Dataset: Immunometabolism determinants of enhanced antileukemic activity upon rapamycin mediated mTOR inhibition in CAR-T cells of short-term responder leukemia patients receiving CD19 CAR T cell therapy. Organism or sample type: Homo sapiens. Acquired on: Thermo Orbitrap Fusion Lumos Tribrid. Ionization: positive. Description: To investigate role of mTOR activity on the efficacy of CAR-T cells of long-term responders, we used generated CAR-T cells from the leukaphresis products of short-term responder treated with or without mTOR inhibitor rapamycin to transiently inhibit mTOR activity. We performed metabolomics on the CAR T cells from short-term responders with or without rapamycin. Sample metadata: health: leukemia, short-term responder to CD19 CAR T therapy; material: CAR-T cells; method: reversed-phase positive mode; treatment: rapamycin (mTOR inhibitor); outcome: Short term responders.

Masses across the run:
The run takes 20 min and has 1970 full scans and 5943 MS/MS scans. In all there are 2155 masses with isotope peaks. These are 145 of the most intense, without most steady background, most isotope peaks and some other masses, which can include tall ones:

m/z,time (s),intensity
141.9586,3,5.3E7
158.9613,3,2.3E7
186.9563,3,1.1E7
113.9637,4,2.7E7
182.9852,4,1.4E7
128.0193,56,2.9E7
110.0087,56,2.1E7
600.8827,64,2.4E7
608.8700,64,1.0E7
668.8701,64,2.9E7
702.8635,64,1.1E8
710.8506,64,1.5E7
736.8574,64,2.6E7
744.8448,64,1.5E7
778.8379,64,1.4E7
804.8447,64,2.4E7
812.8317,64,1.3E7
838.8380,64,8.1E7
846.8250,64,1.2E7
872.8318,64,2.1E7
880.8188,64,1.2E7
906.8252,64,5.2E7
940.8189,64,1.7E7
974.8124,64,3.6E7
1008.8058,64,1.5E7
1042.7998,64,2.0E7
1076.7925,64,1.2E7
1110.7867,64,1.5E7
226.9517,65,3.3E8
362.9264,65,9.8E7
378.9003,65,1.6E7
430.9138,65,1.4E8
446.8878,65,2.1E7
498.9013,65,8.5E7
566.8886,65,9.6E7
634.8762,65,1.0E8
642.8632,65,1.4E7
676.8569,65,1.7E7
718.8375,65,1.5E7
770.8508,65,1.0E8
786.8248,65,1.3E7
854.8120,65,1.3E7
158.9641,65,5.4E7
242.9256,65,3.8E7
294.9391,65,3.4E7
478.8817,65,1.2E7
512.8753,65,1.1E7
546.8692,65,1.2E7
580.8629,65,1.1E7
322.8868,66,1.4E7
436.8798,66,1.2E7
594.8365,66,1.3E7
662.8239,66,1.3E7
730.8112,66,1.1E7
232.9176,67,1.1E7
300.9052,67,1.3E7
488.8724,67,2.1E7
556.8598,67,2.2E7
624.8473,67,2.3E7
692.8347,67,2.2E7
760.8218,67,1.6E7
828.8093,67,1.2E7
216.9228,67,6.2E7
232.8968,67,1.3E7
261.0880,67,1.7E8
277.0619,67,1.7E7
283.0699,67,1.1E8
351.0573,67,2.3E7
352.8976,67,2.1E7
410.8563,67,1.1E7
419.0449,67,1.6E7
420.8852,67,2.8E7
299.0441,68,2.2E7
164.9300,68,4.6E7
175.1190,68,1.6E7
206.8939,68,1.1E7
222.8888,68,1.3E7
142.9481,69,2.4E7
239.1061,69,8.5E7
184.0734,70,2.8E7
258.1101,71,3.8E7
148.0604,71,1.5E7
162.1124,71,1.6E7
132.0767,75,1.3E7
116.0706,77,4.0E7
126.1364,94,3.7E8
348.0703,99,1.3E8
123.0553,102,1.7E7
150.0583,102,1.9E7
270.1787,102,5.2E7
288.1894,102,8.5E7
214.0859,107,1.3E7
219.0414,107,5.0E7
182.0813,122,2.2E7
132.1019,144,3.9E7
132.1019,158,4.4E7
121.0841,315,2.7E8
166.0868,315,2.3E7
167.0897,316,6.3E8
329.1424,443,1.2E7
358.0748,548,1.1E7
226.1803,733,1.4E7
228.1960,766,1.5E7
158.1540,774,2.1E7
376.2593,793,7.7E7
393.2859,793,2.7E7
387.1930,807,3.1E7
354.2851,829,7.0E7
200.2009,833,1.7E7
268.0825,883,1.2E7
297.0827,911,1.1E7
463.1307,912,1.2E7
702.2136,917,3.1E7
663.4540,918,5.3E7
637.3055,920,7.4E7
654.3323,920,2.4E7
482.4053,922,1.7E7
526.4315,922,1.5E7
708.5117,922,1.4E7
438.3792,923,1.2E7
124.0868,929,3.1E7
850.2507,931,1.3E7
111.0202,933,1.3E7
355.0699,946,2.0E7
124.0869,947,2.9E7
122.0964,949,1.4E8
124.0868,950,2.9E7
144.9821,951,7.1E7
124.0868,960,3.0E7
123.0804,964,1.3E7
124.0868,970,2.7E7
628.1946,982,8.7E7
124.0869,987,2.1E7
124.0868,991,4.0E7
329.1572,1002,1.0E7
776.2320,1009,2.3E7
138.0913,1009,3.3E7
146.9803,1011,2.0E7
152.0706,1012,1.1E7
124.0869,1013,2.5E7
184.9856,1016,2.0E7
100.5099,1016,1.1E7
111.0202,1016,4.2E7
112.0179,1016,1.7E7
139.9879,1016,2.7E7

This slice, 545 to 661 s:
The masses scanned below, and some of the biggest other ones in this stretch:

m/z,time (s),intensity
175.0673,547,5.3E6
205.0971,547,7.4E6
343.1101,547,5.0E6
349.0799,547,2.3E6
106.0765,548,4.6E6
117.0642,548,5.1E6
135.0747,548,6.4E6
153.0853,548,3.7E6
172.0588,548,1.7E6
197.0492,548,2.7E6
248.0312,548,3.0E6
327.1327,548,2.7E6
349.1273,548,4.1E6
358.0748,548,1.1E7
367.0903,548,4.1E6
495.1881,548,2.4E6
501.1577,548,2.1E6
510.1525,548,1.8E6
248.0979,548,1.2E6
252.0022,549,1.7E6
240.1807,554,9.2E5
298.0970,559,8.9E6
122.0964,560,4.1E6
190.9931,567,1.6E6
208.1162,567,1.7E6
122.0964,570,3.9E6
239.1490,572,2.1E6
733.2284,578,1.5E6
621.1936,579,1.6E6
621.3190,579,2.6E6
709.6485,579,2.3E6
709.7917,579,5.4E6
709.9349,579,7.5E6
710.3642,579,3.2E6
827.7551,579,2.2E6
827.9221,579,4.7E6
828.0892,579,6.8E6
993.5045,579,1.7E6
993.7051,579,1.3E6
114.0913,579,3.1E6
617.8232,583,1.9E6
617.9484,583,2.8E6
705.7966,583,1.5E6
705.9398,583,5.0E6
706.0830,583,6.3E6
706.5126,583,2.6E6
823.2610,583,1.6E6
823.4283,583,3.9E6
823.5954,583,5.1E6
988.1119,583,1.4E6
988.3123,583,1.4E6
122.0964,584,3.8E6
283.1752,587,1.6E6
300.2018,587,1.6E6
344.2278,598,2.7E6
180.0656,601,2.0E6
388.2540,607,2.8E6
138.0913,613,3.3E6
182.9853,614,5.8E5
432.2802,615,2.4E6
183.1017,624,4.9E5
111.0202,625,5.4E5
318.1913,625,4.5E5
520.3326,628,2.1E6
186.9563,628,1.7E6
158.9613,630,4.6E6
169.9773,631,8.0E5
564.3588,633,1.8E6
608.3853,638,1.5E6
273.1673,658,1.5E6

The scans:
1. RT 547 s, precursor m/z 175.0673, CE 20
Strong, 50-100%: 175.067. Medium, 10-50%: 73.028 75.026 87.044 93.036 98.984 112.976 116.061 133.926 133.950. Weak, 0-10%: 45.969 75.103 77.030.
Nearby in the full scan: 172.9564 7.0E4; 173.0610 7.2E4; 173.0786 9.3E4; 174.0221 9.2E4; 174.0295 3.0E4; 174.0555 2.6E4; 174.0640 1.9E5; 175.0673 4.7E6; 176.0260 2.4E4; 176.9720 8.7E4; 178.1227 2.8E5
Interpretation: No confident formula. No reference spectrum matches.

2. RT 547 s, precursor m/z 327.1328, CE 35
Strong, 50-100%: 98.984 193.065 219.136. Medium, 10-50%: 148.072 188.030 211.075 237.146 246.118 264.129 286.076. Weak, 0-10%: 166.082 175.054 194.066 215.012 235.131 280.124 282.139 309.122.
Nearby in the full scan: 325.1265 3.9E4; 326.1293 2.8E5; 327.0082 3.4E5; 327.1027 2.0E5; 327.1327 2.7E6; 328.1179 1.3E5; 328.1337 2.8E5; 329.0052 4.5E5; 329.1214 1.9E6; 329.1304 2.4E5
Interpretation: Reads as calcium adduct ion (CaC18H25NS+).

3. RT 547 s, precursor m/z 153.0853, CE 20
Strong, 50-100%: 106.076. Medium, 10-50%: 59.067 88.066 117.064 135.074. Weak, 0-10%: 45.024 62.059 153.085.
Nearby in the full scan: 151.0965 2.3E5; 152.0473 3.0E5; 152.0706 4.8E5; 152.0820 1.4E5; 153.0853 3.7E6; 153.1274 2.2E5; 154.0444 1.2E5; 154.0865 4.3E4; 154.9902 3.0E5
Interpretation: Neutral losses: H2O to 135.074, 2 H2O to 117.064. No confident formula. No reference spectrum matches.

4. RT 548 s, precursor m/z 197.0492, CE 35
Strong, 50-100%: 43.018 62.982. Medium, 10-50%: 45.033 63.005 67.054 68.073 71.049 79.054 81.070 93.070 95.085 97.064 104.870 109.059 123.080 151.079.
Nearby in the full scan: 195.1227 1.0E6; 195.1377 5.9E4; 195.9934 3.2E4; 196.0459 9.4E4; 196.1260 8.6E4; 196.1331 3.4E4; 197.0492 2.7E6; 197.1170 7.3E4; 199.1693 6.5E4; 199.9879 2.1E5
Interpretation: By mass alone: 93.070 C7H9+, 81.070 C6H9+, 79.054 C6H7+, 67.054 C5H7+, 43.018 C2H3O+. No confident formula. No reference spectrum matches.

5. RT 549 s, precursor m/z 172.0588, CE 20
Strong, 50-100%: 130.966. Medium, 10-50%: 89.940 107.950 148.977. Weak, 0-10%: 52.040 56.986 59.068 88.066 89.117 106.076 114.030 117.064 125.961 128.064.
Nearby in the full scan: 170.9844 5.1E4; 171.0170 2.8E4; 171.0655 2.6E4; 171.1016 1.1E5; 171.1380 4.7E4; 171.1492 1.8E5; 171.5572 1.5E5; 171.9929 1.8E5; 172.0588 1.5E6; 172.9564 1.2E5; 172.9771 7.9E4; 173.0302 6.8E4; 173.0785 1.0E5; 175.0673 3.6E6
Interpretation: Likely inorganic or metal-containing ion.

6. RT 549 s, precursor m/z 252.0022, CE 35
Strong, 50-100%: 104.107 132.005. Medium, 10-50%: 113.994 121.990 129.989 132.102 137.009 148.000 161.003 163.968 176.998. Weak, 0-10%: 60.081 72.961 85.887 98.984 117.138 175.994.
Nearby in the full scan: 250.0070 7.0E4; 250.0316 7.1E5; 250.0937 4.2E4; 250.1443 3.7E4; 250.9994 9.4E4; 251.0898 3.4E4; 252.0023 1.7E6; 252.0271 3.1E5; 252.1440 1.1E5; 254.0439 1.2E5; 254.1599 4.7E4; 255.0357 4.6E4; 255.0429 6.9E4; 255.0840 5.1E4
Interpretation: No confident formula. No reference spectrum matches.

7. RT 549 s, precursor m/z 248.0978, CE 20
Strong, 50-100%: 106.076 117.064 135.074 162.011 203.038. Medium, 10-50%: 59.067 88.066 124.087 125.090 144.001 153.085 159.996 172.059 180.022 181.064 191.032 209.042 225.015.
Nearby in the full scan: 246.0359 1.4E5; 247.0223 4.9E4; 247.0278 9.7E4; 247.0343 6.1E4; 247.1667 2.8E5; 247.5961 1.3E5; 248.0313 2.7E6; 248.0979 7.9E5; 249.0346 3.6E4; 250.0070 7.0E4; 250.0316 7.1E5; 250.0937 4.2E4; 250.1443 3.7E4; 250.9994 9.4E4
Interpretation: No confident formula. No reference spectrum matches. The spectrum may be mixed.

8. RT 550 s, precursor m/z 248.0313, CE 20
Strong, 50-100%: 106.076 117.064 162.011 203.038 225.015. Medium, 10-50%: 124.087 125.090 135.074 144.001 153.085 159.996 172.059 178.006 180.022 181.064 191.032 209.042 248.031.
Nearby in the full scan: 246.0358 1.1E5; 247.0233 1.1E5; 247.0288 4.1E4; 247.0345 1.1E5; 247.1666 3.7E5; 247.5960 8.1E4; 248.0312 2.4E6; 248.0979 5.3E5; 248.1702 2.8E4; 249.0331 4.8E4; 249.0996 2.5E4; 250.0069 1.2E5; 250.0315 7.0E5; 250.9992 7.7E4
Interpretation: No confident formula. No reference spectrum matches.

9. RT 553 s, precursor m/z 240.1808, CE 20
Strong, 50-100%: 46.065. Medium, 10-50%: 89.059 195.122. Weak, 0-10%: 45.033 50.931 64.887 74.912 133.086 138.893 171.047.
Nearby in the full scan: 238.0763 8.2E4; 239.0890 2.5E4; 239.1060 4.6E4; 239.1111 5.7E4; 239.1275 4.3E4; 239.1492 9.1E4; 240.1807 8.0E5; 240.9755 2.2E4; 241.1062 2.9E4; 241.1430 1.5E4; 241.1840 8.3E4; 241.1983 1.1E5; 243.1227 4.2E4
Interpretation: Neutral losses: C2H7N to 195.122. Ion formula probably C10H26NO5+. The call may need more than this one scan.

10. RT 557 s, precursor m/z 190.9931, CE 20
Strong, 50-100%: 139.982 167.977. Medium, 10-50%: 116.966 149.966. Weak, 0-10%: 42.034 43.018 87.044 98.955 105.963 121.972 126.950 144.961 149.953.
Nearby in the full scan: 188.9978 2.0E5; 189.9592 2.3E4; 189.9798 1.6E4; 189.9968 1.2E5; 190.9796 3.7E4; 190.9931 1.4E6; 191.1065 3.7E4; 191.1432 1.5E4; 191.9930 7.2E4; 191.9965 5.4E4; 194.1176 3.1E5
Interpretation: Likely inorganic or metal-containing ion.

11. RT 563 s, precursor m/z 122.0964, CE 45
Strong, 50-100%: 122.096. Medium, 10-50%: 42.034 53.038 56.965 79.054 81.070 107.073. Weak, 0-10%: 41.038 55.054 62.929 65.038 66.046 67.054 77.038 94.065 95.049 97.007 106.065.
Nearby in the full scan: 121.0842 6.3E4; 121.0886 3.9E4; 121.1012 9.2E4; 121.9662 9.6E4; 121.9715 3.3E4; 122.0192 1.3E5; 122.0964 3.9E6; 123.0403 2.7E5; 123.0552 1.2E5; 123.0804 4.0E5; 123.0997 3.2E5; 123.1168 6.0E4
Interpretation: Fragment formulas: 81.070 C6H9+, 79.054 C6H7+, 42.034 C2H4N+. C8H12N+; most likely C8H11N as [M+H]+. No structure assigned. Class: Pyridines and derivatives.
Structure candidates for C8H11N [M+H]+, most likely first: 2,4,6-Trimethylpyridine, Cc1cc(C)nc(C)c1 (0.57) | 2,3,6-trimethylpyridine, Cc1ccc(C)c(C)n1 (0.05) | not listed (0.38)

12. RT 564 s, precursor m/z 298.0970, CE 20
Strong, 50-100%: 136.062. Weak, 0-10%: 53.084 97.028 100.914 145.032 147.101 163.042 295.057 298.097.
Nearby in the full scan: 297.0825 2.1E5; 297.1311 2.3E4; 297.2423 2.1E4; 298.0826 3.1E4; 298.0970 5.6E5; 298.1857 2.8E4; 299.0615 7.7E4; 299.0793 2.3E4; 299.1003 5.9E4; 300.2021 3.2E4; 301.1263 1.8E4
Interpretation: 5'-methylthioadenosine, CSCC1OC(n2cnc3c(N)ncnc32)C(O)C1O; C11H15N5O3S, [M+H]+. No standard was run. Class: 5'-deoxyribonucleosides.
Structure candidates for C11H15N5O3S [M+H]+, most likely first: 5'-methylthioadenosine, CSCC1OC(n2cnc3c(N)ncnc32)C(O)C1O (0.95) | not listed (0.05)

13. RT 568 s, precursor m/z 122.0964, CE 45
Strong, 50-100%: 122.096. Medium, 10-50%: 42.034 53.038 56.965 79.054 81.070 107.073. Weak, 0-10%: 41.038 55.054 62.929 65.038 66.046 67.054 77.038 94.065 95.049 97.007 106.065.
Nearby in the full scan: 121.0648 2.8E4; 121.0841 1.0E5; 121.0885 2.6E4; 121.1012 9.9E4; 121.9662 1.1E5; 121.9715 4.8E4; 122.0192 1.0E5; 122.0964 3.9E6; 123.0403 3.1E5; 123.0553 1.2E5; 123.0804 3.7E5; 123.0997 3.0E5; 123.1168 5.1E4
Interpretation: Assigned product ions: 106.065 C7H8N+, 81.070 C6H9+, 79.054 C6H7+, 53.038 C4H5+, 42.034 C2H4N+, 41.038 C3H5+. C8H12N+; most likely C8H11N as [M+H]+. No structure assigned. Class: Pyridines and derivatives.
Structure candidates for C8H11N [M+H]+, most likely first: 2,4,6-Trimethylpyridine, Cc1cc(C)nc(C)c1 (0.57) | 2,3,6-trimethylpyridine, Cc1ccc(C)c(C)n1 (0.05) | not listed (0.38)

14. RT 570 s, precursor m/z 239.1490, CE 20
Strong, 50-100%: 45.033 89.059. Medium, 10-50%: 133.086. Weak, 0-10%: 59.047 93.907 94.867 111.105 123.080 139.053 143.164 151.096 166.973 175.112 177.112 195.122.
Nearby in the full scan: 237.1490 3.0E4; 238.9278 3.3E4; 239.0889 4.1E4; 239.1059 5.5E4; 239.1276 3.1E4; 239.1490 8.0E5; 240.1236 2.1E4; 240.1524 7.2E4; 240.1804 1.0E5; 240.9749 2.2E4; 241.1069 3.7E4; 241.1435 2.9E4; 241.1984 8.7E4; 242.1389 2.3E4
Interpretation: Fragments: 133.086 C6H13O3+, 89.059 C4H9O2+, 45.033 C2H5O+. Ion formula C10H23O6+; adduct and structure open. Class: Organooxygen compounds.

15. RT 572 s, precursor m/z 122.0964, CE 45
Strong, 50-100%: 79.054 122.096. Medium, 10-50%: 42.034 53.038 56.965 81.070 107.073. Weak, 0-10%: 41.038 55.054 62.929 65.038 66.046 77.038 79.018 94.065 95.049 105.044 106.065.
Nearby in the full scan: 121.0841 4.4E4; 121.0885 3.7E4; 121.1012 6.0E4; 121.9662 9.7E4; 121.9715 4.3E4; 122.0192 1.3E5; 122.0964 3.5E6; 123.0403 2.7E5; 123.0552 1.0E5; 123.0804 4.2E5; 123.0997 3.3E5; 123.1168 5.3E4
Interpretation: C8H12N+; most likely C8H11N as [M+H]+. No structure assigned. Class: Pyridines and derivatives.
Structure candidates for C8H11N [M+H]+, most likely first: 2,4,6-Trimethylpyridine, Cc1cc(C)nc(C)c1 (0.57) | 2,3,6-trimethylpyridine, Cc1ccc(C)c(C)n1 (0.05) | not listed (0.38)

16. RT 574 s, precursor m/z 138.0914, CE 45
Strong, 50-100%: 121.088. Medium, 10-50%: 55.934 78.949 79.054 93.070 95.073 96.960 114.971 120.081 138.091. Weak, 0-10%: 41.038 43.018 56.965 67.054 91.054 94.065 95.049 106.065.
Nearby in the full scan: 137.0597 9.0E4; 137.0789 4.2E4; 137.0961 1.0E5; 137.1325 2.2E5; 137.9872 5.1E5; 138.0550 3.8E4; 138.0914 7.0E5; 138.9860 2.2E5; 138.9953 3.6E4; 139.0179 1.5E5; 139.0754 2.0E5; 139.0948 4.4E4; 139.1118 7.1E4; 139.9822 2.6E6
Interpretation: Fragment formulas: 120.081 C8H10N+, 93.070 C7H9+, 79.054 C6H7+. Ion formula C8H12NO+; adduct and structure open.
Structure candidates for C8H12NO [M]+, most likely first: 1-hydroxy-3,4,5-trimethylpyridin-1-ium, Cc1c[n+](O)cc(C)c1C (0.19) | 1-hydroxy-2,4,6-trimethylpyridin-1-ium, Cc1cc(C)[n+](O)c(C)c1 (0.09) | 1-hydroxy-2,3,4-trimethylpyridin-1-ium, Cc1cc[n+](O)c(C)c1C (0.07) | 1-hydroxy-2,4,5-trimethylpyridin-1-ium, Cc1cc(C)[n+](O)cc1C (0.05) | 1-hydroxy-2,3,6-trimethylpyridin-1-ium, Cc1ccc(C)[n+](O)c1C (0.04) | not listed (0.56)

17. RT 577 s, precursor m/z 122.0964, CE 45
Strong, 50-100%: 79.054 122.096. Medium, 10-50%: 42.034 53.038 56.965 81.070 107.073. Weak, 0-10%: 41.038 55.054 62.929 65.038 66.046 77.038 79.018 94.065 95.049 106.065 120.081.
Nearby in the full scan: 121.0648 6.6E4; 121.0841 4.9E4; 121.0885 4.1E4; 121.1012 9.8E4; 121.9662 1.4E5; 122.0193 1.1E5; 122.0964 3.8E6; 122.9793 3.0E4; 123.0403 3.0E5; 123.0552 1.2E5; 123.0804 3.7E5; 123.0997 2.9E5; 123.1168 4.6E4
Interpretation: C8H12N+; most likely C8H11N as [M+H]+. No structure assigned. Class: Pyridines and derivatives.
Structure candidates for C8H11N [M+H]+, most likely first: 2,4,6-Trimethylpyridine, Cc1cc(C)nc(C)c1 (0.57) | 2,3,6-trimethylpyridine, Cc1ccc(C)c(C)n1 (0.05) | not listed (0.38)

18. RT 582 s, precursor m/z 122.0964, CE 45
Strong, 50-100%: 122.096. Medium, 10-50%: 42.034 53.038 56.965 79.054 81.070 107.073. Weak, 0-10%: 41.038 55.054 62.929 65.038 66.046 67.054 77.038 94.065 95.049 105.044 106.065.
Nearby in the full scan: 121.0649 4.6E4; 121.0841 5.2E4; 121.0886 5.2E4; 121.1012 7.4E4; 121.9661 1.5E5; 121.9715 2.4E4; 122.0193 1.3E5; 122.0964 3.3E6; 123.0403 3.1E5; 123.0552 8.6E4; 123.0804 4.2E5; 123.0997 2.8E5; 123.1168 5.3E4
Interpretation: Fragment formulas: 81.070 C6H9+, 79.054 C6H7+, 42.034 C2H4N+. Ion formula C8H12N+; adduct and structure open. Class: Pyridines and derivatives.

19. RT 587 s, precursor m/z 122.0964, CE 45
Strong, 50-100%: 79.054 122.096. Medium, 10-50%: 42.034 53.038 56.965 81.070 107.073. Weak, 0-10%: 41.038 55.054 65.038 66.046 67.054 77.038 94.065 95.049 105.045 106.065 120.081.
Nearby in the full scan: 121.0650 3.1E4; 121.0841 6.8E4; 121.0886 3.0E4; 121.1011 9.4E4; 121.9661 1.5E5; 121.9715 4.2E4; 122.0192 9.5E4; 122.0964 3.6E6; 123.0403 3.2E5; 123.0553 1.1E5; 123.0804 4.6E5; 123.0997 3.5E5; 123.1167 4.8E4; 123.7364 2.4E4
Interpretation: Fragments: 81.070 C6H9+, 79.054 C6H7+, 42.034 C2H4N+. C8H12N+; most likely C8H11N as [M+H]+. No structure assigned. Class: Pyridines and derivatives.
Structure candidates for C8H11N [M+H]+, most likely first: 2,4,6-Trimethylpyridine, Cc1cc(C)nc(C)c1 (0.57) | 2,3,6-trimethylpyridine, Cc1ccc(C)c(C)n1 (0.05) | not listed (0.38)

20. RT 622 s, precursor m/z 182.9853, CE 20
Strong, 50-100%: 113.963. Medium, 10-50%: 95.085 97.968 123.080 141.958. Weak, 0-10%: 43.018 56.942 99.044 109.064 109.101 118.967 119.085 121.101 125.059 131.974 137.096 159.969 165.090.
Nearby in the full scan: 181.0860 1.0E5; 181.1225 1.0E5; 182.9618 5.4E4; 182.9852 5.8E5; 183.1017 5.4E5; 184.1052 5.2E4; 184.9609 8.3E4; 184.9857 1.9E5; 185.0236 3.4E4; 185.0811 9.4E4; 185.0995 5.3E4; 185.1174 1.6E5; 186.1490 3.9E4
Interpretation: Likely inorganic or metal-containing ion. The spectrum may be mixed.

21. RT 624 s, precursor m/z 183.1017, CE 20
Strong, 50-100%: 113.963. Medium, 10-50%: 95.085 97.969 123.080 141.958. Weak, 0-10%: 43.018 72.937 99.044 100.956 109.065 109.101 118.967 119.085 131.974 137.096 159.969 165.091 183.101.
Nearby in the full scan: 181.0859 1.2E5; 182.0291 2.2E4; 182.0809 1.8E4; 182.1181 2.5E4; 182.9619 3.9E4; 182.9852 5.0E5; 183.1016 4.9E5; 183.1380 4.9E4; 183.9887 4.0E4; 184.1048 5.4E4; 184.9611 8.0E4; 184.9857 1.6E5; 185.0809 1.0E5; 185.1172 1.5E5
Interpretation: Neutral losses: C2H4O2 to 123.080. Fragments: 137.096 C9H13O+, 123.080 C8H11O+, 95.085 C7H11+, 43.018 C2H3O+. C10H15O3+; most likely C10H14O3 as [M+H]+. No structure assigned. Some main peaks are unassigned, so the spectrum may be mixed. The spectrum may be mixed.

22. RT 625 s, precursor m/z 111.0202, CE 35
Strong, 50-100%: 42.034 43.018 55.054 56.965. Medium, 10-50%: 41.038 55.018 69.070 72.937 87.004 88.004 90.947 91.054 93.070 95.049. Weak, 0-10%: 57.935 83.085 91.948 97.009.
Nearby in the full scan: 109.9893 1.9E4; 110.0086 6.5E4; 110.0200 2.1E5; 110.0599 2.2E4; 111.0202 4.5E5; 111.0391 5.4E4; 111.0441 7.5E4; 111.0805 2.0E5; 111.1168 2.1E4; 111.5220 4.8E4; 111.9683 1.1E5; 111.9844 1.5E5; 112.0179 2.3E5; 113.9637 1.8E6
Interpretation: By mass alone: 55.018 C3H3O+, 43.018 C2H3O+. No confident formula. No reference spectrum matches.

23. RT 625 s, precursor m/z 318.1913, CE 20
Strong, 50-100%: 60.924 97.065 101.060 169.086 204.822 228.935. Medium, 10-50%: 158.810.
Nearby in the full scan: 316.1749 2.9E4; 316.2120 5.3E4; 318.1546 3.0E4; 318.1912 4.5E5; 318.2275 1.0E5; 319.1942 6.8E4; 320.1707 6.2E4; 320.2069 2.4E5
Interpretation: Ion formula probably C15H28NO6+. A better scan would help confirm this.

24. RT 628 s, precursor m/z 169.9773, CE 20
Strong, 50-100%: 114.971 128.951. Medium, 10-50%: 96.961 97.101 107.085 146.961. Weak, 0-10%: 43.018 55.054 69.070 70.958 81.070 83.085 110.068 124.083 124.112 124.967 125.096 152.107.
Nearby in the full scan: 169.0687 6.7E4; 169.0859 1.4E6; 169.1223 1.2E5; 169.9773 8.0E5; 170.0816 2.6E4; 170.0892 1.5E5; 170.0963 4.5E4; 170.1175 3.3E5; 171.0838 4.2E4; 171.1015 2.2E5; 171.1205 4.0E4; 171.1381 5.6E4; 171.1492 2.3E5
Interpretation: Likely inorganic or metal-containing ion.

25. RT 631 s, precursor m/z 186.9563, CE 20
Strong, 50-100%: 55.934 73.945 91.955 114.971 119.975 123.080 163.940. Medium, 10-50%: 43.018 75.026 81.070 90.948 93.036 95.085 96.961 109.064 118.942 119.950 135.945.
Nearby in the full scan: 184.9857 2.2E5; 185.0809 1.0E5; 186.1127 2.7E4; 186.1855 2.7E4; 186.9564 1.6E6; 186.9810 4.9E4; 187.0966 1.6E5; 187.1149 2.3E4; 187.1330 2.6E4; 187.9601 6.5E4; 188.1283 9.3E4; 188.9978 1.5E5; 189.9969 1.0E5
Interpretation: Likely inorganic or metal-containing ion.

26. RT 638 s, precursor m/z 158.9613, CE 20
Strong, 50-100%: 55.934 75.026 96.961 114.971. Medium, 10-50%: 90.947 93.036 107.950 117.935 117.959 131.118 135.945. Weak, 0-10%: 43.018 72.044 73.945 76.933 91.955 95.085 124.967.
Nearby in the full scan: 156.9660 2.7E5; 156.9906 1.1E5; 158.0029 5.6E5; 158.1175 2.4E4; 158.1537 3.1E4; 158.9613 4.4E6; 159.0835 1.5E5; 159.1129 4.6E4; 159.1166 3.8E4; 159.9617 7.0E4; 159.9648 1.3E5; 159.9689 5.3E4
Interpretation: Likely salt cluster ion.

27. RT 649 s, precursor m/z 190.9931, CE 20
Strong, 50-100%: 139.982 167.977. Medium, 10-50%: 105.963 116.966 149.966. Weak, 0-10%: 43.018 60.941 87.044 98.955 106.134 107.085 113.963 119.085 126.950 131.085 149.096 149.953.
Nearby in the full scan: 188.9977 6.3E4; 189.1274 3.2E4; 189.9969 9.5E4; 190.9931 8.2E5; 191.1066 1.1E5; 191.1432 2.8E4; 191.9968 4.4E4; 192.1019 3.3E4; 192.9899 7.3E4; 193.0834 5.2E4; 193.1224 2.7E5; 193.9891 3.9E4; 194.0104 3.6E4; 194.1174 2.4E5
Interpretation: Likely inorganic or metal-containing ion.

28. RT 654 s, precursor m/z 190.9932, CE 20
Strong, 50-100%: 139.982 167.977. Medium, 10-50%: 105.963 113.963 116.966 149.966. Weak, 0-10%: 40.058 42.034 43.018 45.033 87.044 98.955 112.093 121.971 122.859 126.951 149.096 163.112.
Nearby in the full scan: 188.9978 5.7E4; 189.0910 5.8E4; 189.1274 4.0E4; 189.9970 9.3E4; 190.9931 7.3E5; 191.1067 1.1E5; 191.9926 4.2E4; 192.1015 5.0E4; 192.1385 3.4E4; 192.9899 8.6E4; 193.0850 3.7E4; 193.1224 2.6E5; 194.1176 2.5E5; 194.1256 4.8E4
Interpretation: Likely inorganic or metal-containing ion.

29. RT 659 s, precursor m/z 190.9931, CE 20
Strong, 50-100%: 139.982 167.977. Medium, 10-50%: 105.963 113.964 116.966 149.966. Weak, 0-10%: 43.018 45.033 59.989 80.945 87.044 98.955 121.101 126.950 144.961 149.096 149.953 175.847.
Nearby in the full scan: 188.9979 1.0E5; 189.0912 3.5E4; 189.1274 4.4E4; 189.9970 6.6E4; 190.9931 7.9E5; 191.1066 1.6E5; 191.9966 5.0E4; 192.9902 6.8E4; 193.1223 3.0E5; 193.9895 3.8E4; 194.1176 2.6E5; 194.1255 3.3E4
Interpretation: Likely inorganic or metal-containing ion.

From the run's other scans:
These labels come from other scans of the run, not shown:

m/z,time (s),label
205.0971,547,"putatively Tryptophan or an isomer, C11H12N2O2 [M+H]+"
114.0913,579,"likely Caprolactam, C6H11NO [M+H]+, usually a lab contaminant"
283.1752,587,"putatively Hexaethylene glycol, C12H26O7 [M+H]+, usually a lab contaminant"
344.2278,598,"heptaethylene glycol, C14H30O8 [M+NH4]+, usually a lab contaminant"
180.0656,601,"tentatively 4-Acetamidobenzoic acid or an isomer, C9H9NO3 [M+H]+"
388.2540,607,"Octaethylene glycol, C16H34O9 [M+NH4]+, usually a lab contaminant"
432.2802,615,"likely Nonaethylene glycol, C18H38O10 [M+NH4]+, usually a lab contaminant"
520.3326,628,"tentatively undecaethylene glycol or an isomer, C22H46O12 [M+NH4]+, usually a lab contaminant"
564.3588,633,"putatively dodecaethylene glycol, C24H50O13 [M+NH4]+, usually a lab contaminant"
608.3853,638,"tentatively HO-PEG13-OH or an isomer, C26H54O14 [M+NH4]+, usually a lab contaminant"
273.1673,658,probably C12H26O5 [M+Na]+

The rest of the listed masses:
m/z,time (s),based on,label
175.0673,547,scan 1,no label
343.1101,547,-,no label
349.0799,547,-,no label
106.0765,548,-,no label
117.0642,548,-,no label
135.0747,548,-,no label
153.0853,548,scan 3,no label
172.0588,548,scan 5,probably an inorganic or metal-containing ion
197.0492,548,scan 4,no label
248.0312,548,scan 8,no label
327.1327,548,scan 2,probably a calcium adduct ion
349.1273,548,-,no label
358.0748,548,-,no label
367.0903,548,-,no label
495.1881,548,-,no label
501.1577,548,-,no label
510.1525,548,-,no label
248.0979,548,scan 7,no label
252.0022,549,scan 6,no label
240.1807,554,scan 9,tentatively C10H26NO5+
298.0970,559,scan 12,"5'-methylthioadenosine, C11H15N5O3S [M+H]+"
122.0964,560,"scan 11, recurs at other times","probably C8H11N [M+H]+ (perhaps background, or a peak's tail)"
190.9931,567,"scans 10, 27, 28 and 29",probably an inorganic or metal-containing ion
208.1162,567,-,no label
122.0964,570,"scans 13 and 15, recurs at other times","probably C8H11N [M+H]+ (perhaps background, or a peak's tail)"
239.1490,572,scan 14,C10H23O6+
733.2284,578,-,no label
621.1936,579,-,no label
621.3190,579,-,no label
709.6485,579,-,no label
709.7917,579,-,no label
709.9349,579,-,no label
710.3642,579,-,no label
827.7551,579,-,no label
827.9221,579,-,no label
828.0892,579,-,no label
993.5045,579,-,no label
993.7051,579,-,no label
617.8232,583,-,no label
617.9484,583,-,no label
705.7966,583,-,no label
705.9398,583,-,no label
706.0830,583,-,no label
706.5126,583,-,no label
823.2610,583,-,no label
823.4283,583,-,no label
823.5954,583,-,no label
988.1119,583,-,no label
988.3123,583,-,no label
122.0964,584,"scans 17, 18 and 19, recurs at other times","probably C8H11N [M+H]+ (perhaps background, or a peak's tail)"
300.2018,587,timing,"probably [M+NH4]+ of the molecule that gives 283.1752 (putatively Hexaethylene glycol), usually a lab contaminant"
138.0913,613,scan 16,C8H12NO+
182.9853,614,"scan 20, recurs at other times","probably an inorganic or metal-containing ion (perhaps background, or a peak's tail)"
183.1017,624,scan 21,probably C10H14O3 [M+H]+ (the spectrum may be mixed)
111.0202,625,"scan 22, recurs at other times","no label (perhaps background, or a peak's tail)"
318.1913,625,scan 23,tentatively C15H28NO6+
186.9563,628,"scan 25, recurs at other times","probably an inorganic or metal-containing ion (perhaps background, or a peak's tail)"
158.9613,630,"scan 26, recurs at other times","probably a salt cluster ion (perhaps background, or a peak's tail)"
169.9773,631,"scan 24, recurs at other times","probably an inorganic or metal-containing ion (perhaps background, or a peak's tail)"

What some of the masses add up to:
- At 587 s, 2 masses probably come from one molecule, putatively Hexaethylene glycol (C12H26O7), usually a lab contaminant: 283.1752 [M+H]+ and 300.2018 [M+NH4]+.